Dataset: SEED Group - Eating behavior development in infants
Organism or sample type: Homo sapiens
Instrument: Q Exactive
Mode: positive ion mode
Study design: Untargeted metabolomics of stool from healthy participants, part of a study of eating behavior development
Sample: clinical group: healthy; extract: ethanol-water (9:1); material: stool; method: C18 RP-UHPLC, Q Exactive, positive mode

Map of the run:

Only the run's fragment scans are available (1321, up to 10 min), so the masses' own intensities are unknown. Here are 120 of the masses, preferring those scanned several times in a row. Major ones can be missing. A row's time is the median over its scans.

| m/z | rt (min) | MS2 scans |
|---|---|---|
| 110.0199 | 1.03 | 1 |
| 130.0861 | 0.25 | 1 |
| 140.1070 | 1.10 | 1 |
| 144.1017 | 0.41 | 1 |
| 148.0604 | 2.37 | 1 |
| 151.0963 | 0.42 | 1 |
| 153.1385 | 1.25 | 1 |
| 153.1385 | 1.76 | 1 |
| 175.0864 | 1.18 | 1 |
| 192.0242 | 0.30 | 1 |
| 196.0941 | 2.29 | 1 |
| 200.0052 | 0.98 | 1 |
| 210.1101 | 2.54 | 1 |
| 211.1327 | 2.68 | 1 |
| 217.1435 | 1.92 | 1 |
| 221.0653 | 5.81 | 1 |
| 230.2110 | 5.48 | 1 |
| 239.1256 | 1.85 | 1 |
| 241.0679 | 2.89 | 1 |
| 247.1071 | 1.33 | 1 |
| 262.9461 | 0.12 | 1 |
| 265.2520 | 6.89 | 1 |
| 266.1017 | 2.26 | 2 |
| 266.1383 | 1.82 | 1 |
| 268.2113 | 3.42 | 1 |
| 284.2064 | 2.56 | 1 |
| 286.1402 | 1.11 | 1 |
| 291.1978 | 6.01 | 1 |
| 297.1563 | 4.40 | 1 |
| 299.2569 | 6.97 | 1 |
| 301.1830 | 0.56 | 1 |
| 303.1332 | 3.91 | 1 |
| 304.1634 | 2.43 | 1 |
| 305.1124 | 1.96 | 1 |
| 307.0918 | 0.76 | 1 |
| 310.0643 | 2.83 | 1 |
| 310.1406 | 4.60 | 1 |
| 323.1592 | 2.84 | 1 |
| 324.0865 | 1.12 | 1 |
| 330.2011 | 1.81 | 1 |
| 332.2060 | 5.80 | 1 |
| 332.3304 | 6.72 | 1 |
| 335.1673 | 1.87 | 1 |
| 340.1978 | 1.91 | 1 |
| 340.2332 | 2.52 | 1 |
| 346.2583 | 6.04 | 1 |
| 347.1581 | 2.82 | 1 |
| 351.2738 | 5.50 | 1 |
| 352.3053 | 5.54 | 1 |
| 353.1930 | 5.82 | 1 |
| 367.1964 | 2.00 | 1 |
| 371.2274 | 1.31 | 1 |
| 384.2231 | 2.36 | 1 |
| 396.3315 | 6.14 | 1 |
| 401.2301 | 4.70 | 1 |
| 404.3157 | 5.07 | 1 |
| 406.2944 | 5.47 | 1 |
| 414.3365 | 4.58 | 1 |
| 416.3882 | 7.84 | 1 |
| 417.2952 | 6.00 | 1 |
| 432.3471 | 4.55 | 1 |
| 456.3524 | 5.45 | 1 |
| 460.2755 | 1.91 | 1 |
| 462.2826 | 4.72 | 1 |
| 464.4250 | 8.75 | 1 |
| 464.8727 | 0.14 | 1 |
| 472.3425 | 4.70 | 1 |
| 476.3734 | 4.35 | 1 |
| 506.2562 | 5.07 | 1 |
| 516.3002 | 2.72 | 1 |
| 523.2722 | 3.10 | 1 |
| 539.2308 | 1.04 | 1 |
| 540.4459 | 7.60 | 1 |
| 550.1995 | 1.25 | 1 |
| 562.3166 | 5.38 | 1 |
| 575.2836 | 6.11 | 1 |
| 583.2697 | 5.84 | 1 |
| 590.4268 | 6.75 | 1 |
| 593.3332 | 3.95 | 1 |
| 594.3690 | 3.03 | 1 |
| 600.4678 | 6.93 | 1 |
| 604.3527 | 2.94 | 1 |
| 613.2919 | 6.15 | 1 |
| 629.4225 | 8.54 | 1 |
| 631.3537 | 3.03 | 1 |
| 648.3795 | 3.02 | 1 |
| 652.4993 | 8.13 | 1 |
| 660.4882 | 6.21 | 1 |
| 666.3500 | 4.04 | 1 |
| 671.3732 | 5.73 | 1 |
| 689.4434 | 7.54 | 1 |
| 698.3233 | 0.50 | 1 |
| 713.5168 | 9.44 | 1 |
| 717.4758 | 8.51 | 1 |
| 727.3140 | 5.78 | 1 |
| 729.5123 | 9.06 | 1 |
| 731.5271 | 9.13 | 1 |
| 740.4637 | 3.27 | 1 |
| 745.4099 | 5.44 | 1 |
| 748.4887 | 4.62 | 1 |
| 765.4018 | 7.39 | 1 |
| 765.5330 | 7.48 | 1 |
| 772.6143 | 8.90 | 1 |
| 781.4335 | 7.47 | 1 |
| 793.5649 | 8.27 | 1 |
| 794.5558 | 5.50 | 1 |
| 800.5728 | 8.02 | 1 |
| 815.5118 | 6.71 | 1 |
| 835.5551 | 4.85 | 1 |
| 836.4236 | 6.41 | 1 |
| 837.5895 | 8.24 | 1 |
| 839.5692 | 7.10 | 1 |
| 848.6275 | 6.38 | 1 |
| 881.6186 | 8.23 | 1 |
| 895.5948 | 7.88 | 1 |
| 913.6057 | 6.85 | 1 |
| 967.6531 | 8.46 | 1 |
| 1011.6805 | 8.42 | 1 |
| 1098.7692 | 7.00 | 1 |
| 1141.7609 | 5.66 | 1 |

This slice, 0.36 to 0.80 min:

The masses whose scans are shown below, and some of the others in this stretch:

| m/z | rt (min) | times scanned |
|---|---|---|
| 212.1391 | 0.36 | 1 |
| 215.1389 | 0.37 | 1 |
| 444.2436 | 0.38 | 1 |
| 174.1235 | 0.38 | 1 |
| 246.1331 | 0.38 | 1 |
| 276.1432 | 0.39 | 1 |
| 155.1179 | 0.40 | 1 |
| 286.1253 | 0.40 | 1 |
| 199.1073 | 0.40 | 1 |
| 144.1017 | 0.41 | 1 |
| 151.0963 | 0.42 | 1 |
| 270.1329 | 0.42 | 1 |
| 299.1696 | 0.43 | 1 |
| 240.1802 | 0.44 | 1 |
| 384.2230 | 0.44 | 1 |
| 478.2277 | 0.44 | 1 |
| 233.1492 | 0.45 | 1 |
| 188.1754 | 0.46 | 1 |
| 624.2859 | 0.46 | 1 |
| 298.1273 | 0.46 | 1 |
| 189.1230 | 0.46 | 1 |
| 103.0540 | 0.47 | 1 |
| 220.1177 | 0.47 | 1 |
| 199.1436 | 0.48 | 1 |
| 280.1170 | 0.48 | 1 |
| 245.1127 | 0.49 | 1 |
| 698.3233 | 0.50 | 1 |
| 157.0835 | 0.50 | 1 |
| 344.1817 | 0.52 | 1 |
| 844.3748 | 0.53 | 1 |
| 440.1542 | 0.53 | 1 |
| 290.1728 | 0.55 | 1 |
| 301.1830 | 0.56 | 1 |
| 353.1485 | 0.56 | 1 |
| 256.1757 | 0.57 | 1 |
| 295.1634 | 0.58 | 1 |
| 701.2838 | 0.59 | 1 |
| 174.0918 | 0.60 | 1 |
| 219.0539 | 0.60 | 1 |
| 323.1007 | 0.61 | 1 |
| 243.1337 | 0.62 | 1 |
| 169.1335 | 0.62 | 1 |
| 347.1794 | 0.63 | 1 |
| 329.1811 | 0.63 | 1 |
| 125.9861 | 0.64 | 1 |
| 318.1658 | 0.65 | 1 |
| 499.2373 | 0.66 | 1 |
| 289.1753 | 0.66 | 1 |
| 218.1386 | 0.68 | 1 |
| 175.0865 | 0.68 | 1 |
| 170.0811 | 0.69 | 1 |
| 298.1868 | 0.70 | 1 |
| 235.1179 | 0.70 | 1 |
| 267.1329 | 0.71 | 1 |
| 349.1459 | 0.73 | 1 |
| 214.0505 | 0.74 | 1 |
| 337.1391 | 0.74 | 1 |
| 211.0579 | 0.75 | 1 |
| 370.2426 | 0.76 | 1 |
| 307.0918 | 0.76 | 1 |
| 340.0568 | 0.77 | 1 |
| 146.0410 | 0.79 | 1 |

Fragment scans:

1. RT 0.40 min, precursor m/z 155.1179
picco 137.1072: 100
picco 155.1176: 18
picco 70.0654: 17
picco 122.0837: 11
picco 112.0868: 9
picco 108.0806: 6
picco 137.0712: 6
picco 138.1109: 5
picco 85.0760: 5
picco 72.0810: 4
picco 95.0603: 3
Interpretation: The ion is C8H15N2O+.
Ranked candidates for C8H14N2O [M+H]+: (2-tert-butyl-1H-imidazol-5-yl)methanol, CC(C)(C)c1ncc(CO)[nH]1 10% | (5-methyl-2-propan-2-yl-1H-imidazol-4-yl)methanol, Cc1[nH]c(C(C)C)nc1CO 5% | (2-butyl-1H-imidazol-5-yl)methanol, CCCCc1ncc(CO)[nH]1 4% | something else 81%
Peak formulas, by exact mass: m/z 155.1176 C8H15N2O+ precursor | m/z 137.1072 C8H13N2+ (loss of H2O) | m/z 122.0837 C7H10N2+• | m/z 108.0806 C7H10N+ (loss of CH5NO) | m/z 85.0760 C4H9N2+ (loss of C4H6O) | m/z 70.0654 C4H8N+ (loss of C4H7NO)

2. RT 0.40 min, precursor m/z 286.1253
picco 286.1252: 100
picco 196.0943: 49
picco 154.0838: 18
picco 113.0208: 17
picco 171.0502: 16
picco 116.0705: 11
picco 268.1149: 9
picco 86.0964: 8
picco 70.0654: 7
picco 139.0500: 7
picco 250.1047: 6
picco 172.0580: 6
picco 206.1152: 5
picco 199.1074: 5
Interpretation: The ion is C11H21NNaO6+. Class: Carboxylic acids and derivatives.
Peak formulas, by exact mass: m/z 286.1252 C11H21NNaO6+ precursor | m/z 268.1149 C11H19NNaO5+ (loss of H2O) | m/z 206.1152 C10H17NNaO2+ (loss of CH4O4) | m/z 196.0943 C8H15NNaO3+ (loss of C3H6O3) | m/z 172.0580 C5H11NNaO4+ | m/z 154.0838 C6H13NNaO2+ | m/z 116.0705 C5H10NO2+ | m/z 113.0208 C3H6NaO3+ | m/z 86.0964 C5H12N+ | m/z 70.0654 C4H8N+

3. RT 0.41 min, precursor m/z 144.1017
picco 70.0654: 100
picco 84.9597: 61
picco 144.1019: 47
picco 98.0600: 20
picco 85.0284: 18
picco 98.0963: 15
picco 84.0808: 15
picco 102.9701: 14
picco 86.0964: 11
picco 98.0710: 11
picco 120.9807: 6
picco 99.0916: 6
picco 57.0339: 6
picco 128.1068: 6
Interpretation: The ion is C7H14NO2+.
Peak formulas, by exact mass: m/z 144.1019 C7H14NO2+ precursor | m/z 98.0963 C6H12N+ (loss of CH2O2) | m/z 98.0600 C5H8NO+ (loss of C2H6O) | m/z 86.0964 C5H12N+ (loss of C2H2O2) | m/z 85.0284 C4H5O2+ (loss of C3H9N) | m/z 84.0808 C5H10N+ (loss of C2H4O2) | m/z 70.0654 C4H8N+ (loss of C3H6O2) | m/z 57.0339 C3H5O+ (loss of C4H9NO)

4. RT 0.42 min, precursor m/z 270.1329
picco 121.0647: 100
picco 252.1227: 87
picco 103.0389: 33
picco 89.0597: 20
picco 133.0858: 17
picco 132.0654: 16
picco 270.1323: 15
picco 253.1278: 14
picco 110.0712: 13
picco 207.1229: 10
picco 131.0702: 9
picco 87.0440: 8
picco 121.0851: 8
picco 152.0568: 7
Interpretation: Likely formula C13H19NO5 ([M+H]+, ion C13H20NO5+).
Peak formulas, by exact mass: m/z 270.1323 C13H20NO5+ precursor | m/z 252.1227 C13H18NO4+ (loss of H2O) | m/z 132.0654 C5H10NO3+ | m/z 131.0702 C6H11O3+ | m/z 121.0851 C5H13O3+ | m/z 121.0647 C8H9O+ | m/z 103.0389 C4H7O3+ | m/z 89.0597 C4H9O2+ | m/z 87.0440 C4H7O2+

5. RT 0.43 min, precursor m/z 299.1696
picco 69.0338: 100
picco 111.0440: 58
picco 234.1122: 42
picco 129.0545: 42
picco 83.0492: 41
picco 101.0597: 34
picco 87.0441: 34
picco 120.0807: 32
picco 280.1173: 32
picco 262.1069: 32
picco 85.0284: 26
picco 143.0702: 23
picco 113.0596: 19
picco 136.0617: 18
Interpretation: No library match. Formula: undetermined. By mass alone: 120.0807 C8H10N+, 87.0441 C4H7O2+, 85.0284 C4H5O2+, 83.0492 C5H7O+, 69.0338 C4H5O+. Often a marker: 120.0807 (phenylalanine immonium); isomers are possible.

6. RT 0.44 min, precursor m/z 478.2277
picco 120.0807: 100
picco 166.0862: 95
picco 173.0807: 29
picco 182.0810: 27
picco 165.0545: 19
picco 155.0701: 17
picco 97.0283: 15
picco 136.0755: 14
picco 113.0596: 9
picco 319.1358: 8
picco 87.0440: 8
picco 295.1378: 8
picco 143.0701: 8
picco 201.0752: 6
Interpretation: Best ion formula, uncertain: C21H36NO11+.
Peak formulas, by exact mass: m/z 295.1378 C12H23O8+ | m/z 201.0752 C9H13O5+ | m/z 182.0810 C9H12NO3+ | m/z 173.0807 C8H13O4+ | m/z 166.0862 C9H12NO2+ | m/z 165.0545 C9H9O3+ | m/z 155.0701 C8H11O3+ | m/z 143.0701 C7H11O3+ | m/z 136.0755 C8H10NO+ | m/z 120.0807 C8H10N+ | m/z 113.0596 C6H9O2+ | m/z 97.0283 C5H5O2+ | m/z 87.0440 C4H7O2+

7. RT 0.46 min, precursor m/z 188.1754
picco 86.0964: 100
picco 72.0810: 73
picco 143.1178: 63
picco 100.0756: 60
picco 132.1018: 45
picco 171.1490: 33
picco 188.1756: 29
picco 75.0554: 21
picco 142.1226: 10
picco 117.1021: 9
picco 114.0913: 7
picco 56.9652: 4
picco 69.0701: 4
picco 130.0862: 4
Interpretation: Likely formula C9H21N3O ([M+H]+, ion C9H22N3O+).
Ranked candidates for C9H21N3O [M+H]+: N1-Acetylspermidine, CC(=O)NCCCNCCCCN 8% | N8-Acetylspermidine, CC(=O)NCCCCNCCCN 4% | something else 88%
Peak formulas, by exact mass: m/z 188.1756 C9H22N3O+ precursor | m/z 171.1490 C9H19N2O+ (loss of NH3) | m/z 143.1178 C7H15N2O+ (loss of C2H7N) | m/z 142.1226 C8H16NO+ (loss of CH6N2) | m/z 117.1021 C5H13N2O+ (loss of C4H9N) | m/z 114.0913 C6H12NO+ (loss of C3H10N2) | m/z 100.0756 C5H10NO+ (loss of C4H12N2) | m/z 86.0964 C5H12N+ | m/z 75.0554 C2H7N2O+ | m/z 72.0810 C4H10N+

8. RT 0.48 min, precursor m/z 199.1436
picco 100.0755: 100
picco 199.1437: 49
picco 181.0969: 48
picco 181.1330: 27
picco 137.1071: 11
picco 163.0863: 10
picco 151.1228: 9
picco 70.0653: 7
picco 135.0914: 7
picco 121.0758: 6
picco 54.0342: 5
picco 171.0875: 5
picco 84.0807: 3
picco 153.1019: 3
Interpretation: The ion is C10H19N2O2+.
Peak formulas, by exact mass: m/z 199.1437 C10H19N2O2+ precursor | m/z 181.1330 C10H17N2O+ (loss of H2O) | m/z 151.1228 C9H15N2+ (loss of CH4O2) | m/z 137.1071 C8H13N2+ (loss of C2H6O2) | m/z 135.0914 C8H11N2+ | m/z 121.0758 C7H9N2+ | m/z 100.0755 C5H10NO+ (loss of C5H9NO) | m/z 70.0653 C4H8N+ | m/z 54.0342 C3H4N+

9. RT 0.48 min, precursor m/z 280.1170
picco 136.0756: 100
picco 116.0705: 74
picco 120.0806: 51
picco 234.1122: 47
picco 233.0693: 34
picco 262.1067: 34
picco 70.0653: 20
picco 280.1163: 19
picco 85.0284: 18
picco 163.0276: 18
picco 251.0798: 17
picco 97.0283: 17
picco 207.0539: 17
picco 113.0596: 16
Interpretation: The ion is C14H18NO5+. Class: Carboxylic acids and derivatives.
Peak formulas, by exact mass: m/z 280.1163 C14H18NO5+ precursor | m/z 262.1067 C14H16NO4+ (loss of H2O) | m/z 251.0798 C12H13NO5+• | m/z 234.1122 C13H16NO3+ (loss of CH2O2) | m/z 233.0693 C12H11NO4+• | m/z 136.0756 C8H10NO+ | m/z 120.0806 C8H10N+ | m/z 116.0705 C5H10NO2+ | m/z 113.0596 C6H9O2+ | m/z 97.0283 C5H5O2+ | m/z 85.0284 C4H5O2+ | m/z 70.0653 C4H8N+

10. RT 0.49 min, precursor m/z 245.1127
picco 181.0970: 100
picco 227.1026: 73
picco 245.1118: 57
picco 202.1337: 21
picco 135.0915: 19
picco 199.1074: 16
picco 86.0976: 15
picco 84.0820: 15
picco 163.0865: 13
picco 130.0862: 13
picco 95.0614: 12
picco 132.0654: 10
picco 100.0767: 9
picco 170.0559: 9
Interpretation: Best ion formula, uncertain: C10H17N2O5+. Class: Carboxylic acids and derivatives.
Peak formulas, by exact mass: m/z 245.1118 C10H17N2O5+ precursor | m/z 227.1026 C10H15N2O4+ (loss of H2O) | m/z 199.1074 C9H15N2O3+ (loss of CH2O2) | m/z 181.0970 C9H13N2O2+ (loss of CH2O2 + H2O) | m/z 163.0865 C9H11N2O+ | m/z 135.0915 C8H11N2+ | m/z 132.0654 C5H10NO3+ | m/z 130.0862 C6H12NO2+

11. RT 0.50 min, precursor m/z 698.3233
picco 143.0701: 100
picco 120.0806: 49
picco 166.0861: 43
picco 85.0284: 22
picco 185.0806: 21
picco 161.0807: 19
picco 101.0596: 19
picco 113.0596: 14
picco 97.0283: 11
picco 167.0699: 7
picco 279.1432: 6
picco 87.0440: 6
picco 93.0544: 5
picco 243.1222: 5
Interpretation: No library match. Formula candidates: C30H52NO17+, score 0.86. The first would be C30H48O17 as [M+NH4]+. If C30H52NO17+: peaks explained: 279.1432 C12H23O7+, 243.1222 C12H19O5+, 185.0806 C9H13O4+, 167.0699 C9H11O3+, 166.0861 C9H12NO2+, 161.0807 C7H13O4+, 143.0701 C7H11O3+, 113.0596 C6H9O2+, 101.0596 C5H9O2+, 97.0283 C5H5O2+, 93.0544 C3H9O3+, 87.0440 C4H7O2+, 85.0284 C4H5O2+.

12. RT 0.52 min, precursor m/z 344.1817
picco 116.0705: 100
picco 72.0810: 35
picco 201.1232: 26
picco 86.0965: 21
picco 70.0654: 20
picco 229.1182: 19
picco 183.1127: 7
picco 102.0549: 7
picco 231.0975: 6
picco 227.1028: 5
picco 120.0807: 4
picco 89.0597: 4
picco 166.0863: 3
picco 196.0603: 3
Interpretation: Likely formula C15H25N3O6 ([M+H]+, ion C15H26N3O6+). Class: Carboxylic acids and derivatives.
Ranked candidates for C15H25N3O6 [M+H]+: Val-Glu-Pro, CC(C)C(N)C(=O)NC(CCC(=O)O)C(=O)N1CCCC1C(=O)O 38% | Glu-Val-Pro, CC(C)C(NC(=O)C(N)CCC(=O)O)C(=O)N1CCCC1C(=O)O 11% | something else 51%
Peak formulas, by exact mass: m/z 231.0975 C9H15N2O5+ | m/z 229.1182 C10H17N2O4+ | m/z 227.1028 C10H15N2O4+ | m/z 201.1232 C9H17N2O3+ | m/z 183.1127 C9H15N2O2+ | m/z 120.0807 C8H10N+ | m/z 116.0705 C5H10NO2+ | m/z 102.0549 C4H8NO2+ | m/z 89.0597 C4H9O2+ | m/z 86.0965 C5H12N+ | m/z 72.0810 C4H10N+ | m/z 70.0654 C4H8N+

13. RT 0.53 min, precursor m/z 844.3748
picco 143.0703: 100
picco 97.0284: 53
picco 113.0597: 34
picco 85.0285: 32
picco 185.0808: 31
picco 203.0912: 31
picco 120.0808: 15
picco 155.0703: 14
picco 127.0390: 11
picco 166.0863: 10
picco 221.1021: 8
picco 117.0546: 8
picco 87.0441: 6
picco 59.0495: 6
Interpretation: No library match. Formula: undetermined. By mass alone: 155.0703 C8H11O3+, 143.0703 C7H11O3+, 127.0390 C6H7O3+, 120.0808 C8H10N+, 117.0546 C5H9O3+, 113.0597 C6H9O2+, 97.0284 C5H5O2+, 87.0441 C4H7O2+, 85.0285 C4H5O2+, 59.0495 C3H7O+. Often a marker: 120.0808 (phenylalanine immonium); isomers are possible.

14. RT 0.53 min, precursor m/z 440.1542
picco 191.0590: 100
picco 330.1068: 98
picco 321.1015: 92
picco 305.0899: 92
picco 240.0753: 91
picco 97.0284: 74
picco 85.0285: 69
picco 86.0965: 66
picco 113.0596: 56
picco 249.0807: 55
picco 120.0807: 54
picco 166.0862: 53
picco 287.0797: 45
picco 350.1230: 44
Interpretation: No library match. Formula: undetermined. By mass alone: 120.0807 C8H10N+, 97.0284 C5H5O2+, 86.0965 C5H12N+, 85.0285 C4H5O2+. Often a marker: 120.0807 (phenylalanine immonium), 86.0965 (leucine or isoleucine immonium); isomers are possible.

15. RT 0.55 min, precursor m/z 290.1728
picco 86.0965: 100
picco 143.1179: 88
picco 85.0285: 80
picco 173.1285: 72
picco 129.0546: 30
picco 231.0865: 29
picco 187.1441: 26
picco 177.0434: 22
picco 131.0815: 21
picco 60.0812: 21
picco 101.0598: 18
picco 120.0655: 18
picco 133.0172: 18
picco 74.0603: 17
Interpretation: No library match. Formula: undetermined. By mass alone: 173.1285 C8H17N2O2+, 143.1179 C7H15N2O+, 131.0815 C5H11N2O2+, 129.0546 C6H9O3+, 120.0655 C4H10NO3+, 101.0598 C5H9O2+, 86.0965 C5H12N+, 85.0285 C4H5O2+, 74.0603 C3H8NO+, 60.0812 C3H10N+. Often a marker: 86.0965 (leucine or isoleucine immonium), 85.0285 (the acylcarnitine marker); isomers are possible.

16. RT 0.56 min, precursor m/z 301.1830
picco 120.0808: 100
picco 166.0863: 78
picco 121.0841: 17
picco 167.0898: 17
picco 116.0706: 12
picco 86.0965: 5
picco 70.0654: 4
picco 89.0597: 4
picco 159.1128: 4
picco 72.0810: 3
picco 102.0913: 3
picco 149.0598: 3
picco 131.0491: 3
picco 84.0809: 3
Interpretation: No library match. Formula: undetermined. By mass alone: 116.0706 C5H10NO2+, 86.0965 C5H12N+.

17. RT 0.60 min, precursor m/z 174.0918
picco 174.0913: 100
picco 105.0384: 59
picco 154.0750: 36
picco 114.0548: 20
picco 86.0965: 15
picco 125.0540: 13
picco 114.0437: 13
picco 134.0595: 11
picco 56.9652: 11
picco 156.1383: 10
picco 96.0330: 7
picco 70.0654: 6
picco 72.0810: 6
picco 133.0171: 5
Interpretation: Best ion formula, uncertain: C11H12NO+. A better scan would help confirm this. Some main peaks are unassigned, so the spectrum may be mixed.

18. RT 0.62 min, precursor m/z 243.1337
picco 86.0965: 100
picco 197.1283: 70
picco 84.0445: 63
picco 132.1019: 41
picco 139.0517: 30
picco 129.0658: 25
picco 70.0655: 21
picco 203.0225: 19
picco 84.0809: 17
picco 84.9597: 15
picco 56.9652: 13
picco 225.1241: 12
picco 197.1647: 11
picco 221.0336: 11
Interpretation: The ion is C11H19N2O4+. Class: Carboxylic acids and derivatives.
Peak formulas, by exact mass: m/z 225.1241 C11H17N2O3+ (loss of H2O) | m/z 197.1283 C10H17N2O2+ (loss of CH2O2) | m/z 132.1019 C6H14NO2+ | m/z 129.0658 C5H9N2O2+ | m/z 86.0965 C5H12N+ | m/z 84.0809 C5H10N+ | m/z 84.0445 C4H6NO+ | m/z 70.0655 C4H8N+

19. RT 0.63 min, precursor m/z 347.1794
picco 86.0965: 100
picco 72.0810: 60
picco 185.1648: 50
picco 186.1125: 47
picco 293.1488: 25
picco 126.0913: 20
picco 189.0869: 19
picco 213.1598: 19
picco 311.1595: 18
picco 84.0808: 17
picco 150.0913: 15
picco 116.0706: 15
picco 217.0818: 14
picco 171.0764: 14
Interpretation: Best ion formula, uncertain: C15H27N2O7+. A better scan would help confirm this.
Peak formulas, by exact mass: m/z 311.1595 C15H23N2O5+ (loss of 2 H2O) | m/z 293.1488 C15H21N2O4+ (loss of 3 H2O) | m/z 217.0818 C8H13N2O5+ | m/z 213.1598 C11H21N2O2+ | m/z 189.0869 C7H13N2O4+ | m/z 186.1125 C9H16NO3+ | m/z 185.1648 C10H21N2O+ | m/z 171.0764 C7H11N2O3+ | m/z 150.0913 C9H12NO+ | m/z 126.0913 C7H12NO+ | m/z 116.0706 C5H10NO2+ | m/z 86.0965 C5H12N+ | m/z 84.0808 C5H10N+ | m/z 72.0810 C4H10N+

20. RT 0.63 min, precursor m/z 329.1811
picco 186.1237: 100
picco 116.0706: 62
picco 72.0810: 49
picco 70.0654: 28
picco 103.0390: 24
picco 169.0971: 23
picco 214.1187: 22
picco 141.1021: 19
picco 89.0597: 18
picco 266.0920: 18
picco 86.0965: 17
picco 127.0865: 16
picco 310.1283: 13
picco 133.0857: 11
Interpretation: Tentatively Asn-Val-Pro, CC(C)C(NC(=O)C(N)CC(N)=O)C(=O)N1CCCC1C(=O)O or a related isomer (C14H24N4O5, [M+H]+). Class: Carboxylic acids and derivatives.
Ranked candidates for C14H24N4O5 [M+H]+: Asn-Val-Pro, CC(C)C(NC(=O)C(N)CC(N)=O)C(=O)N1CCCC1C(=O)O 41% | something else 59%
Peak formulas, by exact mass: m/z 214.1187 C9H16N3O3+ | m/z 186.1237 C8H16N3O2+ | m/z 169.0971 C8H13N2O2+ | m/z 141.1021 C7H13N2O+ | m/z 127.0865 C6H11N2O+ | m/z 116.0706 C5H10NO2+ | m/z 103.0390 C4H7O3+ | m/z 89.0597 C4H9O2+ | m/z 86.0965 C5H12N+ | m/z 72.0810 C4H10N+ | m/z 70.0654 C4H8N+

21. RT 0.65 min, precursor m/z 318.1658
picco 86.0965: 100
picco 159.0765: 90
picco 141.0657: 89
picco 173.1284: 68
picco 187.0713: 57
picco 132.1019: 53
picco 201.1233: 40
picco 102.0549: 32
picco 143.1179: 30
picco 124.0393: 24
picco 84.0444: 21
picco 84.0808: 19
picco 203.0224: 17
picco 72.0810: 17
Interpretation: Likely formula C13H23N3O6 ([M+H]+, ion C13H24N3O6+).
Peak formulas, by exact mass: m/z 201.1233 C9H17N2O3+ | m/z 187.0713 C7H11N2O4+ | m/z 173.1284 C8H17N2O2+ | m/z 159.0765 C6H11N2O3+ | m/z 143.1179 C7H15N2O+ | m/z 141.0657 C6H9N2O2+ | m/z 132.1019 C6H14NO2+ | m/z 124.0393 C6H6NO2+ | m/z 102.0549 C4H8NO2+ | m/z 86.0965 C5H12N+ | m/z 84.0808 C5H10N+ | m/z 84.0444 C4H6NO+ | m/z 72.0810 C4H10N+

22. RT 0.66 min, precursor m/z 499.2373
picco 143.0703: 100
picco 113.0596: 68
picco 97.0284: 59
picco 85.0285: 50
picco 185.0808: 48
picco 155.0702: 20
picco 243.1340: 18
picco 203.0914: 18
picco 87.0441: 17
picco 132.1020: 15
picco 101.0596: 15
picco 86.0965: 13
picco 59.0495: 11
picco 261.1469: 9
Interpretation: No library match. Formula: undetermined. By mass alone: 155.0702 C8H11O3+, 143.0703 C7H11O3+, 132.1020 C6H14NO2+, 97.0284 C5H5O2+, 87.0441 C4H7O2+, 86.0965 C5H12N+, 85.0285 C4H5O2+, 59.0495 C3H7O+.

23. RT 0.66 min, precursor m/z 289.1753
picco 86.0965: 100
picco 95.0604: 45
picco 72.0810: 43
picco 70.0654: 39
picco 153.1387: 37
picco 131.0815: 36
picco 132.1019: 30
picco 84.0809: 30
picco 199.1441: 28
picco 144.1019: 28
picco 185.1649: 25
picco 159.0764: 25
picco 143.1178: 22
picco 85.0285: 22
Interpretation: Likely formula C13H24N2O5 ([M+H]+, ion C13H25N2O5+). Class: Carboxylic acids and derivatives.
Peak formulas, by exact mass: m/z 199.1441 C10H19N2O2+ (loss of C3H6O3) | m/z 185.1649 C10H21N2O+ | m/z 159.0764 C6H11N2O3+ | m/z 153.1387 C9H17N2+ | m/z 144.1019 C7H14NO2+ | m/z 143.1178 C7H15N2O+ | m/z 132.1019 C6H14NO2+ | m/z 131.0815 C5H11N2O2+ | m/z 95.0604 C5H7N2+ | m/z 86.0965 C5H12N+ | m/z 85.0285 C4H5O2+ | m/z 84.0809 C5H10N+ | m/z 72.0810 C4H10N+ | m/z 70.0654 C4H8N+

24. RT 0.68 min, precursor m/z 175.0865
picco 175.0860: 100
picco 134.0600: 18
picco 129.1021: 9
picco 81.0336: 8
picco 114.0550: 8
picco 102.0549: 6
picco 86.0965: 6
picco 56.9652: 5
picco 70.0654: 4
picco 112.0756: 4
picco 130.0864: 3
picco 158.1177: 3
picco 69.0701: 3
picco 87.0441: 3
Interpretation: Best ion formula, uncertain: C10H11N2O+.

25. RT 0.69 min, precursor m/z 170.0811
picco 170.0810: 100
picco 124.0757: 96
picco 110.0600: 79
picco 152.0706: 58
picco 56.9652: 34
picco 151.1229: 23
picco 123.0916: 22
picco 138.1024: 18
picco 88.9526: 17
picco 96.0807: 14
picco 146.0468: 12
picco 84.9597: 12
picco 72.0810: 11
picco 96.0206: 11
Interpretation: The ion is C8H12NO3+.
Peak formulas, by exact mass: m/z 170.0810 C8H12NO3+ precursor | m/z 152.0706 C8H10NO2+ (loss of H2O) | m/z 124.0757 C7H10NO+ (loss of CH2O2) | m/z 110.0600 C6H8NO+ (loss of C2H4O2) | m/z 96.0807 C6H10N+ (loss of C2H2O3) | m/z 96.0206 C5H4O2+• | m/z 72.0810 C4H10N+ (loss of C4H2O3)

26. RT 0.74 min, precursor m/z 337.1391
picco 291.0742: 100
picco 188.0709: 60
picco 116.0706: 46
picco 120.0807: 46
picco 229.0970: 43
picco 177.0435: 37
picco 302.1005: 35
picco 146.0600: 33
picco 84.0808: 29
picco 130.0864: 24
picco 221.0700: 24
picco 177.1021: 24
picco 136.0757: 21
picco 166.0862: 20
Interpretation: Likely formula C16H20N2O6 ([M+H]+, ion C16H21N2O6+).
Peak formulas, by exact mass: m/z 302.1005 C16H16NO5+ (loss of H2O + NH3) | m/z 291.0742 C14H13NO6+• | m/z 229.0970 C13H13N2O2+ | m/z 221.0700 C14H9N2O+ | m/z 188.0709 C11H10NO2+ | m/z 177.1021 C10H13N2O+ | m/z 166.0862 C9H12NO2+ | m/z 146.0600 C9H8NO+ | m/z 136.0757 C8H10NO+ | m/z 130.0864 C6H12NO2+ | m/z 120.0807 C8H10N+ | m/z 116.0706 C5H10NO2+ | m/z 84.0808 C5H10N+

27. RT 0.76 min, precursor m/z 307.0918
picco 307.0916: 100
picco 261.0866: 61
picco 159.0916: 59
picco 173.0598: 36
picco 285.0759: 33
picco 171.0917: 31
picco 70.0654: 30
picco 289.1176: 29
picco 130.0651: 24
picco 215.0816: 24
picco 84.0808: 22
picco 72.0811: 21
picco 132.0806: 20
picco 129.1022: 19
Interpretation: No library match. Formula candidates: C14H15N2O6+, score 0.87. The first would be C14H14N2O6 as [M+H]+. If C14H15N2O6+: assigned product ions: 261.0866 C13H13N2O4+, 215.0816 C12H11N2O2+, 173.0598 C11H9O2+, 171.0917 C11H11N2+, 159.0916 C10H11N2+, 132.0806 C9H10N+, 130.0651 C9H8N+, 84.0808 C5H10N+, 72.0811 C4H10N+, 70.0654 C4H8N+. Mass differences fit CH2O2 to 261.0866.

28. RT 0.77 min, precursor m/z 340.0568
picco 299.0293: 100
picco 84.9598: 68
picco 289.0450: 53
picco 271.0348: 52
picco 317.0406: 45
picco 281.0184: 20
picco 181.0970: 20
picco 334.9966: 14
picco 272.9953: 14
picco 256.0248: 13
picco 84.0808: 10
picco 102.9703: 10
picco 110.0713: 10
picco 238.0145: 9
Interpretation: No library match. Formula candidates: C11H15N3NaO6S+, score 0.08. By mass alone: 84.0808 C5H10N+.

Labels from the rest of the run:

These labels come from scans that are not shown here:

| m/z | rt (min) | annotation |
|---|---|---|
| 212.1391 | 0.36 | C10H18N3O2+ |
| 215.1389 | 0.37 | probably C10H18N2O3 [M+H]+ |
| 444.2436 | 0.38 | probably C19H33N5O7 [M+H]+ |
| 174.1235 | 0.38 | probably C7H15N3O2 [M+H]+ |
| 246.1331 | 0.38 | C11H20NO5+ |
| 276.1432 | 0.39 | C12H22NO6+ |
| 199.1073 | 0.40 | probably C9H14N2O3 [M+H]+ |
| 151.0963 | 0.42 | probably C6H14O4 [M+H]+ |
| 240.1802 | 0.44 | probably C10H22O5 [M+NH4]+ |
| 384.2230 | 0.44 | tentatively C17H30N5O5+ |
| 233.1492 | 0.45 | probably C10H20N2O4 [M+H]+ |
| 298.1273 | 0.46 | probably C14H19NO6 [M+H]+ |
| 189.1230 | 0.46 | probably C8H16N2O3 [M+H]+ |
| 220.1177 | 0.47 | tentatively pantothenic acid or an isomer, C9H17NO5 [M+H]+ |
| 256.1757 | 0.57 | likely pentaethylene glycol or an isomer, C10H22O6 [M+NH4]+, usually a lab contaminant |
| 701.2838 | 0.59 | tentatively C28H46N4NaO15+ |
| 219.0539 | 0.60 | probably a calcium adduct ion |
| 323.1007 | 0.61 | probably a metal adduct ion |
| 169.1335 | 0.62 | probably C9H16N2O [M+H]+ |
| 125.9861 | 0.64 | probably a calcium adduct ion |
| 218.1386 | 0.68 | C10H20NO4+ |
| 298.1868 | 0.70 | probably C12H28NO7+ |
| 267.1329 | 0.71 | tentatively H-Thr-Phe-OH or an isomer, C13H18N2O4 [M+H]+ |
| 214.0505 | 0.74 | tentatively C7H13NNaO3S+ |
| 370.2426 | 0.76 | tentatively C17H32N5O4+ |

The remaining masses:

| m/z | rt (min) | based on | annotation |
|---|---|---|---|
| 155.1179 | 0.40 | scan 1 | C8H15N2O+ |
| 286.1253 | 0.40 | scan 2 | C11H21NNaO6+ |
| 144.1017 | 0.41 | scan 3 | C7H14NO2+ |
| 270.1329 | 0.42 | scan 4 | probably C13H19NO5 [M+H]+ |
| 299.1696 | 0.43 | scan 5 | unassigned |
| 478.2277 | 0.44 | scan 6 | tentatively C21H36NO11+ |
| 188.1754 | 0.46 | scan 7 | probably C9H21N3O [M+H]+ |
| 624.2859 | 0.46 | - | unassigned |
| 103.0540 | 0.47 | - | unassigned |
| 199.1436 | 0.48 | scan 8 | C10H19N2O2+ |
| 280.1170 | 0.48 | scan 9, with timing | probably [M+H-H2O]+ of the molecule that gives 298.1273 (C14H19NO6) |
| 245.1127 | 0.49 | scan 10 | tentatively C10H17N2O5+ |
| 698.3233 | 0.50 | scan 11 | unassigned |
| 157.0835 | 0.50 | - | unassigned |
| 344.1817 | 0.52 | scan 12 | probably C15H25N3O6 [M+H]+ |
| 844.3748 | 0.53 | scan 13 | unassigned |
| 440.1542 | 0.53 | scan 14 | unassigned |
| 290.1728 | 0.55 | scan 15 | unassigned |
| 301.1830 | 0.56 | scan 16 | unassigned |
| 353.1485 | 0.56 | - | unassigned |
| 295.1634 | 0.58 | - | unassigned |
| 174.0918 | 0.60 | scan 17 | tentatively C11H12NO+ (the spectrum may be mixed) |
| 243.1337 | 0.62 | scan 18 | C11H19N2O4+ |
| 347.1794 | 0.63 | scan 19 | tentatively C15H27N2O7+ |
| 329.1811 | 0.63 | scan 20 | tentatively Asn-Val-Pro or an isomer, C14H24N4O5 [M+H]+ |
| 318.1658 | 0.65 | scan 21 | probably C13H23N3O6 [M+H]+ |
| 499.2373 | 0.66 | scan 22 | unassigned |
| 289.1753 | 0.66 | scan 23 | probably C13H24N2O5 [M+H]+ |
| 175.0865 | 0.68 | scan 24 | tentatively C10H11N2O+ |
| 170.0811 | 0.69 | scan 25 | C8H12NO3+ |
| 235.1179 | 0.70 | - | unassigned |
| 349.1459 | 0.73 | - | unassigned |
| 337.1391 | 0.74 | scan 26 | probably C16H20N2O6 [M+H]+ |
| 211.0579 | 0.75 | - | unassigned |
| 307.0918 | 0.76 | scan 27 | unassigned |
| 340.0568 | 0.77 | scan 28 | unassigned |
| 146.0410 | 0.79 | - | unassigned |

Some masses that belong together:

- At 0.46 min, 2 masses probably come from one molecule, C14H19NO6: 298.1273 [M+H]+ and 280.1170 [M+H-H2O]+.